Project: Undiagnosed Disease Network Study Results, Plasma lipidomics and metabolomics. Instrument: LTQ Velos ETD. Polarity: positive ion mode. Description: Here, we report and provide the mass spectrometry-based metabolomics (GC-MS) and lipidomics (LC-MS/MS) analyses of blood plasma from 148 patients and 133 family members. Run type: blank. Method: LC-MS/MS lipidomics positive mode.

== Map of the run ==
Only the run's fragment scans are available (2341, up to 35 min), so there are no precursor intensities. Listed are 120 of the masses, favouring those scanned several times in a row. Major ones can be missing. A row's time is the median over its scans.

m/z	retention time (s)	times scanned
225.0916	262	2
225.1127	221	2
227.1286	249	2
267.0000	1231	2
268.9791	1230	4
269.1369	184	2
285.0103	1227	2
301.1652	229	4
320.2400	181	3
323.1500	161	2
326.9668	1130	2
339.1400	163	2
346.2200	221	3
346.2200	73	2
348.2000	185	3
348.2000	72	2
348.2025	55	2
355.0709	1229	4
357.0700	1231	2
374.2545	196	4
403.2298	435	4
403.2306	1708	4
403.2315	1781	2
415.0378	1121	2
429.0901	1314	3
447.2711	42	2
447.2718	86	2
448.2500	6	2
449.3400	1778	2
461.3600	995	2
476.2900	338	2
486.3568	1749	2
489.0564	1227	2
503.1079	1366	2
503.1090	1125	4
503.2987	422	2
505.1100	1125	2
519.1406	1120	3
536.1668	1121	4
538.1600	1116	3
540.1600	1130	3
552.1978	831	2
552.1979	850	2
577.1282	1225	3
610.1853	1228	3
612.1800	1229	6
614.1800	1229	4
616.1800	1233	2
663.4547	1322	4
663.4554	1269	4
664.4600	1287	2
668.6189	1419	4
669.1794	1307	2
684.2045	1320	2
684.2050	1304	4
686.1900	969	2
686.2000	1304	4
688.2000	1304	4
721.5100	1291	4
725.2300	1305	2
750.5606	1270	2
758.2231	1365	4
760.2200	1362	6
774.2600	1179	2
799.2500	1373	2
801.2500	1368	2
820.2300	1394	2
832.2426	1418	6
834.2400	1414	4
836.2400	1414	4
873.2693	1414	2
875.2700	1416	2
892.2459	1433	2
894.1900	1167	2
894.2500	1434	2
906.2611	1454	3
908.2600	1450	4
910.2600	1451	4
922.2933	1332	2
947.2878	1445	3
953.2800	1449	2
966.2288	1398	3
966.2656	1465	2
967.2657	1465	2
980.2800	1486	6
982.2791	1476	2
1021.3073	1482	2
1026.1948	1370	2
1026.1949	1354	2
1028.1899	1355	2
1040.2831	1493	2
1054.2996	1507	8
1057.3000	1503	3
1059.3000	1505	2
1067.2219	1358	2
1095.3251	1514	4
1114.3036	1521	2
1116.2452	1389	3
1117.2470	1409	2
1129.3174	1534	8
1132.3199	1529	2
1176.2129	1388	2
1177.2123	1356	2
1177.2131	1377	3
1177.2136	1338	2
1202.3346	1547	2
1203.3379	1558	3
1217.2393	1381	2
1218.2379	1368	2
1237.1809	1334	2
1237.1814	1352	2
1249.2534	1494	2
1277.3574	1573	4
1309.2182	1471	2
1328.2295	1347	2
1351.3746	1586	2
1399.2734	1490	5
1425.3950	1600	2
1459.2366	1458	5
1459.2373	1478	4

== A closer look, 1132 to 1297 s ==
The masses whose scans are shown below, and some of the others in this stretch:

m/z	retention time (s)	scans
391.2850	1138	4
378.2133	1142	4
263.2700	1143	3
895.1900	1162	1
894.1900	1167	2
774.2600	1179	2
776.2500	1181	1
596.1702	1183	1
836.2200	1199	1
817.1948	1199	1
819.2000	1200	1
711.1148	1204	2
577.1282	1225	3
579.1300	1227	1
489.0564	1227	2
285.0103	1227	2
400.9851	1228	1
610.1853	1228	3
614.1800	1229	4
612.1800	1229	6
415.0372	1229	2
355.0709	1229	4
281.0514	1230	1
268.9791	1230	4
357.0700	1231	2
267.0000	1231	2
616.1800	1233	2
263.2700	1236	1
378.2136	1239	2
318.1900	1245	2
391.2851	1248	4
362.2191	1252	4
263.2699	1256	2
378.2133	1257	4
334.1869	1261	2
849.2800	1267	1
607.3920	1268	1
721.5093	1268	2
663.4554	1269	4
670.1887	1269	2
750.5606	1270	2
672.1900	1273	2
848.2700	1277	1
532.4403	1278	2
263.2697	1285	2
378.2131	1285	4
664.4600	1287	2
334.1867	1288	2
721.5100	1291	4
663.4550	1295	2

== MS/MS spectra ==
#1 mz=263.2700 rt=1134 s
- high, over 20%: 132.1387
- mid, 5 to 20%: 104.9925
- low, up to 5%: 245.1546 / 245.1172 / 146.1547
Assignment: Ion formula probably C14H35N2O2+. (p = 0.74).
Fragment ions: 132.1387 C7H18NO+

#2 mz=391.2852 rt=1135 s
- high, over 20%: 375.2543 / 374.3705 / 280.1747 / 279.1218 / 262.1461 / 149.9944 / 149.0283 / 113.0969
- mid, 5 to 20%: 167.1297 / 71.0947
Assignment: Ion formula probably C24H39O4+. Some main peaks are unassigned, so the spectrum may be mixed.

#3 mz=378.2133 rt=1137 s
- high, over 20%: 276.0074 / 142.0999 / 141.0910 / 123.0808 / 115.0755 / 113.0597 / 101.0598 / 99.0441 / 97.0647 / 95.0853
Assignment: Ion formula probably C17H32NO8+. This spectrum alone may not be enough to confirm it. (p = 0.63).
Fragment ions: 141.0910 C8H13O2+; 123.0808 C8H11O+; 115.0755 C6H11O2+; 113.0597 C6H9O2+; 101.0598 C5H9O2+; 99.0441 C5H7O2+; 97.0647 C6H9O+; 95.0853 C7H11+

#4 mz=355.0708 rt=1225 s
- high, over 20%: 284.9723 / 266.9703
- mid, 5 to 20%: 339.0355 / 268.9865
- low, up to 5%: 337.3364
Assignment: Reads as siloxane background ion. This scan alone may not settle the call. (p = 0.93)

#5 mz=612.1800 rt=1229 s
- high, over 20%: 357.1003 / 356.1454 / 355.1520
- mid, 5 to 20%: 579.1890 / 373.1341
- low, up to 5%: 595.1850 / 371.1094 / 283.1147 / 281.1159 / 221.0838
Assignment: Reads as siloxane background ion. This scan alone may not settle the call. (p = 0.75)

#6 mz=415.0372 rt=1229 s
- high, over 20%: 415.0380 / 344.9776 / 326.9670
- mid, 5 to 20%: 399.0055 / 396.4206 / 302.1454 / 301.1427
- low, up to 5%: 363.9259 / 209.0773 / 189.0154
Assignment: Reads as inorganic or metal-containing ion. (p = 0.80)

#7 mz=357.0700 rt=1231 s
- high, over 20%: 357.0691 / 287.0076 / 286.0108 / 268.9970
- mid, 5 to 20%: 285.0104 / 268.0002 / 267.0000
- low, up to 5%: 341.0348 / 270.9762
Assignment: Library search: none. Tentative formulas, best first: C15H12F3N2O5+, score 0.16.

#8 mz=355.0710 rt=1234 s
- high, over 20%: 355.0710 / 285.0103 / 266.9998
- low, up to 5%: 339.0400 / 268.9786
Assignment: Reads as siloxane background ion. (p = 0.95)

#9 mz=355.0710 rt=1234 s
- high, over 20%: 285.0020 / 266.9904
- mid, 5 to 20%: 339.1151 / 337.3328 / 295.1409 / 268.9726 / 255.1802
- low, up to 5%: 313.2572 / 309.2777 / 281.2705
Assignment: Reads as siloxane background ion. This scan alone may not settle the call. (p = 0.93)

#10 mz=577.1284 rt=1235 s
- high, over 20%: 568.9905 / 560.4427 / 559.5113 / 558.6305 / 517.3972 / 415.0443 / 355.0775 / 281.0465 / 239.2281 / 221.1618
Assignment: Reads as siloxane background ion. This scan alone may not settle the call. (p = 0.93)

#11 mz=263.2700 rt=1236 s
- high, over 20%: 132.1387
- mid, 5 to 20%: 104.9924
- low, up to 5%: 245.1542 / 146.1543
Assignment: Ion formula probably C14H35N2O2+. (p = 0.74).
Fragment ions: 132.1387 C7H18NO+

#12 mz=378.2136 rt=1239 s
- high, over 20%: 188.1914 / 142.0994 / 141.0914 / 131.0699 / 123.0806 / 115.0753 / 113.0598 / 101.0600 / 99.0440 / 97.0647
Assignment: Ion formula probably C17H32NO8+. This spectrum alone may not be enough to confirm it. (p = 0.59).
Fragment ions: 141.0914 C8H13O2+; 131.0699 C6H11O3+; 123.0806 C8H11O+; 115.0753 C6H11O2+; 113.0598 C6H9O2+; 101.0600 C5H9O2+; 99.0440 C5H7O2+; 97.0647 C6H9O+

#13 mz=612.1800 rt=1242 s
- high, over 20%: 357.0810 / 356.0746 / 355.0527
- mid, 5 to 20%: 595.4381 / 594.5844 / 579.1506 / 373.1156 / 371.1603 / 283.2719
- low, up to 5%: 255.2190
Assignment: Reads as siloxane background ion. This scan alone may not settle the call. (p = 0.93)

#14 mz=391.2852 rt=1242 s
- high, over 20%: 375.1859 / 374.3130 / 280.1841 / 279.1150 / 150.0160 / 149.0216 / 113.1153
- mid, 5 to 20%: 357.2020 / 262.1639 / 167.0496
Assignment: Ion formula probably C24H39O4+. Some main peaks are unassigned, so the spectrum may be mixed.

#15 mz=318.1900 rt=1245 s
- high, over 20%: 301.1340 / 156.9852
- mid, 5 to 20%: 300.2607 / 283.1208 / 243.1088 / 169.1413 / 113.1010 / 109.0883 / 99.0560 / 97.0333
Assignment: Ion formula C15H28NO6+; adduct and structure open. This scan alone may not settle the call. Some main peaks are unassigned, so the spectrum may be mixed.

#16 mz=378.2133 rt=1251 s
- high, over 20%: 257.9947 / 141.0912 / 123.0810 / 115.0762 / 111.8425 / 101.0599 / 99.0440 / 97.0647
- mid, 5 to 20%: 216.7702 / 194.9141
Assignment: Ion formula probably C17H32NO8+. This scan alone may not settle the call. (p = 0.67).
Fragment ions: 141.0912 C8H13O2+; 123.0810 C8H11O+; 115.0762 C6H11O2+; 101.0599 C5H9O2+; 99.0440 C5H7O2+; 97.0647 C6H9O+

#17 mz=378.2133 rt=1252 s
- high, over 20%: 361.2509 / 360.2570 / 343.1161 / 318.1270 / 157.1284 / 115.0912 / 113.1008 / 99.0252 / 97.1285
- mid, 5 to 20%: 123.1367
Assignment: Ion formula probably C17H32NO8+. This scan alone may not settle the call.

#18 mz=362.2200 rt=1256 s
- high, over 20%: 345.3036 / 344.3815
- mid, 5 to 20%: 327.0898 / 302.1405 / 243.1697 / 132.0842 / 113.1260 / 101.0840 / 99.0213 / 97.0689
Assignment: Ion formula C17H32NO7+; adduct and structure open. This scan alone may not settle the call.

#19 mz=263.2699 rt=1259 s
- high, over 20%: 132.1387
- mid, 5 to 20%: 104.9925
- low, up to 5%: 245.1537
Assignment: Ion formula probably C14H35N2O2+. (p = 0.74).
Fragment ions: 132.1387 C7H18NO+

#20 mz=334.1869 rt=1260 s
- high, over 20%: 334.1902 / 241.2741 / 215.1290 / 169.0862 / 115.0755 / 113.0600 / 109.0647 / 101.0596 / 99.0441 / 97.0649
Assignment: Ion formula probably C15H28NO7+. This spectrum alone may not be enough to confirm it. (p = 0.74).
Fragment ions: 334.1902 precursor; 215.1290 C11H19O4+; 169.0862 C9H13O3+; 115.0755 C6H11O2+; 113.0600 C6H9O2+; 109.0647 C7H9O+; 101.0596 C5H9O2+; 99.0441 C5H7O2+; 97.0649 C6H9O+

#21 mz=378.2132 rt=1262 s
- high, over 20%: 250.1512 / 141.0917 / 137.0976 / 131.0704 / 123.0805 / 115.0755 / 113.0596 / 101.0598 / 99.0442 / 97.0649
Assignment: Ion formula probably C17H32NO8+. This scan alone may not settle the call. (p = 0.63).
Fragment ions: 141.0917 C8H13O2+; 137.0976 C9H13O+; 131.0704 C6H11O3+; 123.0805 C8H11O+; 115.0755 C6H11O2+; 113.0596 C6H9O2+; 101.0598 C5H9O2+; 99.0442 C5H7O2+; 97.0649 C6H9O+

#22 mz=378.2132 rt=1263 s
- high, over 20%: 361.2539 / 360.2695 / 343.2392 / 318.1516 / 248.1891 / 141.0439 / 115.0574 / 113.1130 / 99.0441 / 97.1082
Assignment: Ion formula probably C17H32NO8+. This scan alone may not settle the call.

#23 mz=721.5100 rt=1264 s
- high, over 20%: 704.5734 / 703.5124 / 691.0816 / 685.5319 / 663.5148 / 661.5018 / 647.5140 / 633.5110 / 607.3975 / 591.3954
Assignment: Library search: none. No confident formula. Mass differences fit HCl to 685.5319.

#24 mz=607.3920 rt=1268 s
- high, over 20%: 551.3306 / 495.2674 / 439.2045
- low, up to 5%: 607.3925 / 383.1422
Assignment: Ion C38H56O4P+, likely [M+H]+ of C38H55O4P; structure open. (p = 0.88). Likely class: Organic phosphoric acids and derivatives.
Fragment ions: 607.3925 precursor; 551.3306 C34H48O4P+ (loss of C4H8); 495.2674 C30H40O4P+; 439.2045 C26H32O4P+
Structure candidates for C38H55O4P [M+H]+, most likely first: CC(C)(C)c1ccc(OP(=O)(Oc2ccc(C(C)(C)C)cc2C(C)(C)C)Oc2ccc(C(C)(C)C)cc2C(C)(C)C)cc1 (in silico) 0.16; (2-tert-butylphenyl) bis(2,4-ditert-butylphenyl) phosphate, CC(C)(C)c1ccc(OP(=O)(Oc2ccccc2C(C)(C)C)Oc2ccc(C(C)(C)C)cc2C(C)(C)C)c(C(C)(C)C)c1 0.04; not listed 0.80

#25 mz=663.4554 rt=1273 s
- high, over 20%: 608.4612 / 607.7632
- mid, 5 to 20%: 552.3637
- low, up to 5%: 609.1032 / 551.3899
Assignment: Ion formula C42H64O4P+; adduct and structure open. This scan alone may not settle the call. Some main peaks are unassigned, so the spectrum may be mixed.

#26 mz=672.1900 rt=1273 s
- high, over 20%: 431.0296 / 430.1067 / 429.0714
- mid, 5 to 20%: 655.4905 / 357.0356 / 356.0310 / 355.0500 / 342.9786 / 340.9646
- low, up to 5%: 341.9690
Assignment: Reads as siloxane background ion. This scan alone may not settle the call. (p = 0.93)

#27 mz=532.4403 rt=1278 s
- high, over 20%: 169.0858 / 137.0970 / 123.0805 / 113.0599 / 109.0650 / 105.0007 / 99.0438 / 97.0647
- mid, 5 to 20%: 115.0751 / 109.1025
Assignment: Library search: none. Tentative formulas, best first: C30H62NO4S+, score 0.81. If right, neutral C30H61NO4S, [M+H]+. Under C30H62NO4S+: fragment formulas: 169.0858 C9H13O3+, 137.0970 C9H13O+, 123.0805 C8H11O+, 115.0751 C6H11O2+, 113.0599 C6H9O2+, 109.1025 C8H13+, 109.0650 C7H9O+, 105.0007 C3H5O2S+, 99.0438 C5H7O2+, 97.0647 C6H9O+.

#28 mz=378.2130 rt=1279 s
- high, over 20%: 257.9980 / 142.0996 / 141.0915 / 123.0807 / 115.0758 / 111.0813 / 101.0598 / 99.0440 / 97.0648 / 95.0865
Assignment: Ion formula probably C17H32NO8+. This spectrum alone may not be enough to confirm it. (p = 0.55).
Fragment ions: 141.0915 C8H13O2+; 123.0807 C8H11O+; 115.0758 C6H11O2+; 111.0813 C7H11O+; 101.0598 C5H9O2+; 99.0440 C5H7O2+; 97.0648 C6H9O+; 95.0865 C7H11+

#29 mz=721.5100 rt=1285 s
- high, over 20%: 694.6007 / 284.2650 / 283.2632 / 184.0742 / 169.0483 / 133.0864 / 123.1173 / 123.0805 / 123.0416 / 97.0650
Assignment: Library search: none. No confident formula. Small ions: 123.1173 C9H15+.

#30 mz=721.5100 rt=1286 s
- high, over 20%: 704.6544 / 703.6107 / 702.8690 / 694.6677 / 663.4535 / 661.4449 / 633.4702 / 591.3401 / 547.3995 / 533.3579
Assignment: Ion formula probably C38H73O12+. This scan alone may not settle the call.

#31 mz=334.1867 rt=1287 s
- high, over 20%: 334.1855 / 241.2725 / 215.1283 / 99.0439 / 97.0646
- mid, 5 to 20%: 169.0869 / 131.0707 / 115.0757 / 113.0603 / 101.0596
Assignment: Ion formula probably C15H28NO7+. This scan alone may not settle the call. (p = 0.69).
Fragment ions: 334.1855 precursor; 215.1283 C11H19O4+; 169.0869 C9H13O3+; 131.0707 C6H11O3+; 115.0757 C6H11O2+; 113.0603 C6H9O2+; 101.0596 C5H9O2+; 99.0439 C5H7O2+; 97.0646 C6H9O+

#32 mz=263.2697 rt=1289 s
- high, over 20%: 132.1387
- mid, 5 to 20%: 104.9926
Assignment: Ion formula probably C14H35N2O2+. (p = 0.74).
Fragment ions: 132.1387 C7H18NO+

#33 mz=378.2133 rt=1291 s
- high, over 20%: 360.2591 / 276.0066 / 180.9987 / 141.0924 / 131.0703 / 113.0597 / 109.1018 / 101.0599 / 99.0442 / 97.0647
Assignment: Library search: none. Tentative formulas, best first: C17H32NO8+, score 0.28. Small ions: 141.0924 C8H13O2+, 109.1018 C8H13+.

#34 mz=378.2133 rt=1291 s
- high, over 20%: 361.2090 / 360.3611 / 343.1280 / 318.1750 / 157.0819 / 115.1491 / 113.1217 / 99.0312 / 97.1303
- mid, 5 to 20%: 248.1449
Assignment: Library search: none. No confident formula. Small ions: 115.1491 C8H19+.

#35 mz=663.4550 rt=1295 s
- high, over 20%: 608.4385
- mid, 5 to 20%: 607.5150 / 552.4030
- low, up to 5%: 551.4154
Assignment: [M+H]+ of C42H63O4P, probably Tris(2,4-di-tert-butylphenyl)phosphate, CC(C)(C)c1ccc(OP(=O)(Oc2ccc(C(C)(C)C)cc2C(C)(C)C)Oc2ccc(C(C)(C)C)cc2C(C)(C)C)c(C(C)(C)C)c1. (p = 0.77). Likely class: Organic phosphoric acids and derivatives. This scan alone may not settle the call.
Structure candidates for C42H63O4P [M+H]+, most likely first: Tris(2,4-di-tert-butylphenyl)phosphate, CC(C)(C)c1ccc(OP(=O)(Oc2ccc(C(C)(C)C)cc2C(C)(C)C)Oc2ccc(C(C)(C)C)cc2C(C)(C)C)c(C(C)(C)C)c1 0.77; not listed 0.23

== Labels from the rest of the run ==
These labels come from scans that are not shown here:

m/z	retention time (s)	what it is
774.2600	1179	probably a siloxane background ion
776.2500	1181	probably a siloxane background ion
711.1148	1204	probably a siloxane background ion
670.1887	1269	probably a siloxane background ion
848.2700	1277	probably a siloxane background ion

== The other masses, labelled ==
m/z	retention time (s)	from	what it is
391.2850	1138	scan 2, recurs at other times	tentatively C24H39O4+ (the spectrum may be mixed) (perhaps background, or a peak's tail)
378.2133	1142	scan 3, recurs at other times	tentatively C17H32NO8+ (perhaps background, or a peak's tail)
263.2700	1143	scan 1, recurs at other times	tentatively C14H35N2O2+ (perhaps background, or a peak's tail)
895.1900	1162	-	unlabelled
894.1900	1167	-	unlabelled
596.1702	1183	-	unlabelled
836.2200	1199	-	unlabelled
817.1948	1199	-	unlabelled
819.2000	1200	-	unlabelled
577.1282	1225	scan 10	probably a siloxane background ion
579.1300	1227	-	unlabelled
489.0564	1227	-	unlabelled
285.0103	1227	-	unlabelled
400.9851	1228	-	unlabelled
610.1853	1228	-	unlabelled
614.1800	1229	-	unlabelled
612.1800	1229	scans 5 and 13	probably a siloxane background ion
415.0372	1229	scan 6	probably an inorganic or metal-containing ion
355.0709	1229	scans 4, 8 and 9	probably a siloxane background ion
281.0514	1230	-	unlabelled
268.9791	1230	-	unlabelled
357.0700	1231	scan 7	unlabelled
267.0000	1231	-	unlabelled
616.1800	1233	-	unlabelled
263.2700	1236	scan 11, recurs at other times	tentatively C14H35N2O2+ (perhaps background, or a peak's tail)
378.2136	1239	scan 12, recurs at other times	tentatively C17H32NO8+ (perhaps background, or a peak's tail)
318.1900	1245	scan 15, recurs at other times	probably C15H28NO6+ (the spectrum may be mixed) (perhaps background, or a peak's tail)
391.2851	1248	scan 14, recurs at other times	tentatively C24H39O4+ (the spectrum may be mixed) (perhaps background, or a peak's tail)
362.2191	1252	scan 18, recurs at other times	probably C17H32NO7+ (perhaps background, or a peak's tail)
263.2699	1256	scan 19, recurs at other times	tentatively C14H35N2O2+ (perhaps background, or a peak's tail)
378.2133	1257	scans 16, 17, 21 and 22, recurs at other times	tentatively C17H32NO8+ (perhaps background, or a peak's tail)
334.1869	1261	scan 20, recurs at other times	tentatively C15H28NO7+ (perhaps background, or a peak's tail)
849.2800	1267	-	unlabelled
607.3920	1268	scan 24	probably C38H55O4P [M+H]+
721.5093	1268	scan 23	unlabelled
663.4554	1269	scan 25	probably C42H64O4P+ (the spectrum may be mixed)
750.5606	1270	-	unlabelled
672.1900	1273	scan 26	probably a siloxane background ion
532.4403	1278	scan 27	unlabelled
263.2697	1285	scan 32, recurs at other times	tentatively C14H35N2O2+ (perhaps background, or a peak's tail)
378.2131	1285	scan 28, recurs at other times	tentatively C17H32NO8+ (perhaps background, or a peak's tail)
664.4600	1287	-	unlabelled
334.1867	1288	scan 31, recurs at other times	tentatively C15H28NO7+ (perhaps background, or a peak's tail)
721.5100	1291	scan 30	tentatively C38H73O12+
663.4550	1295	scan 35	likely Tris(2,4-di-tert-butylphenyl)phosphate, C42H63O4P [M+H]+, usually a lab contaminant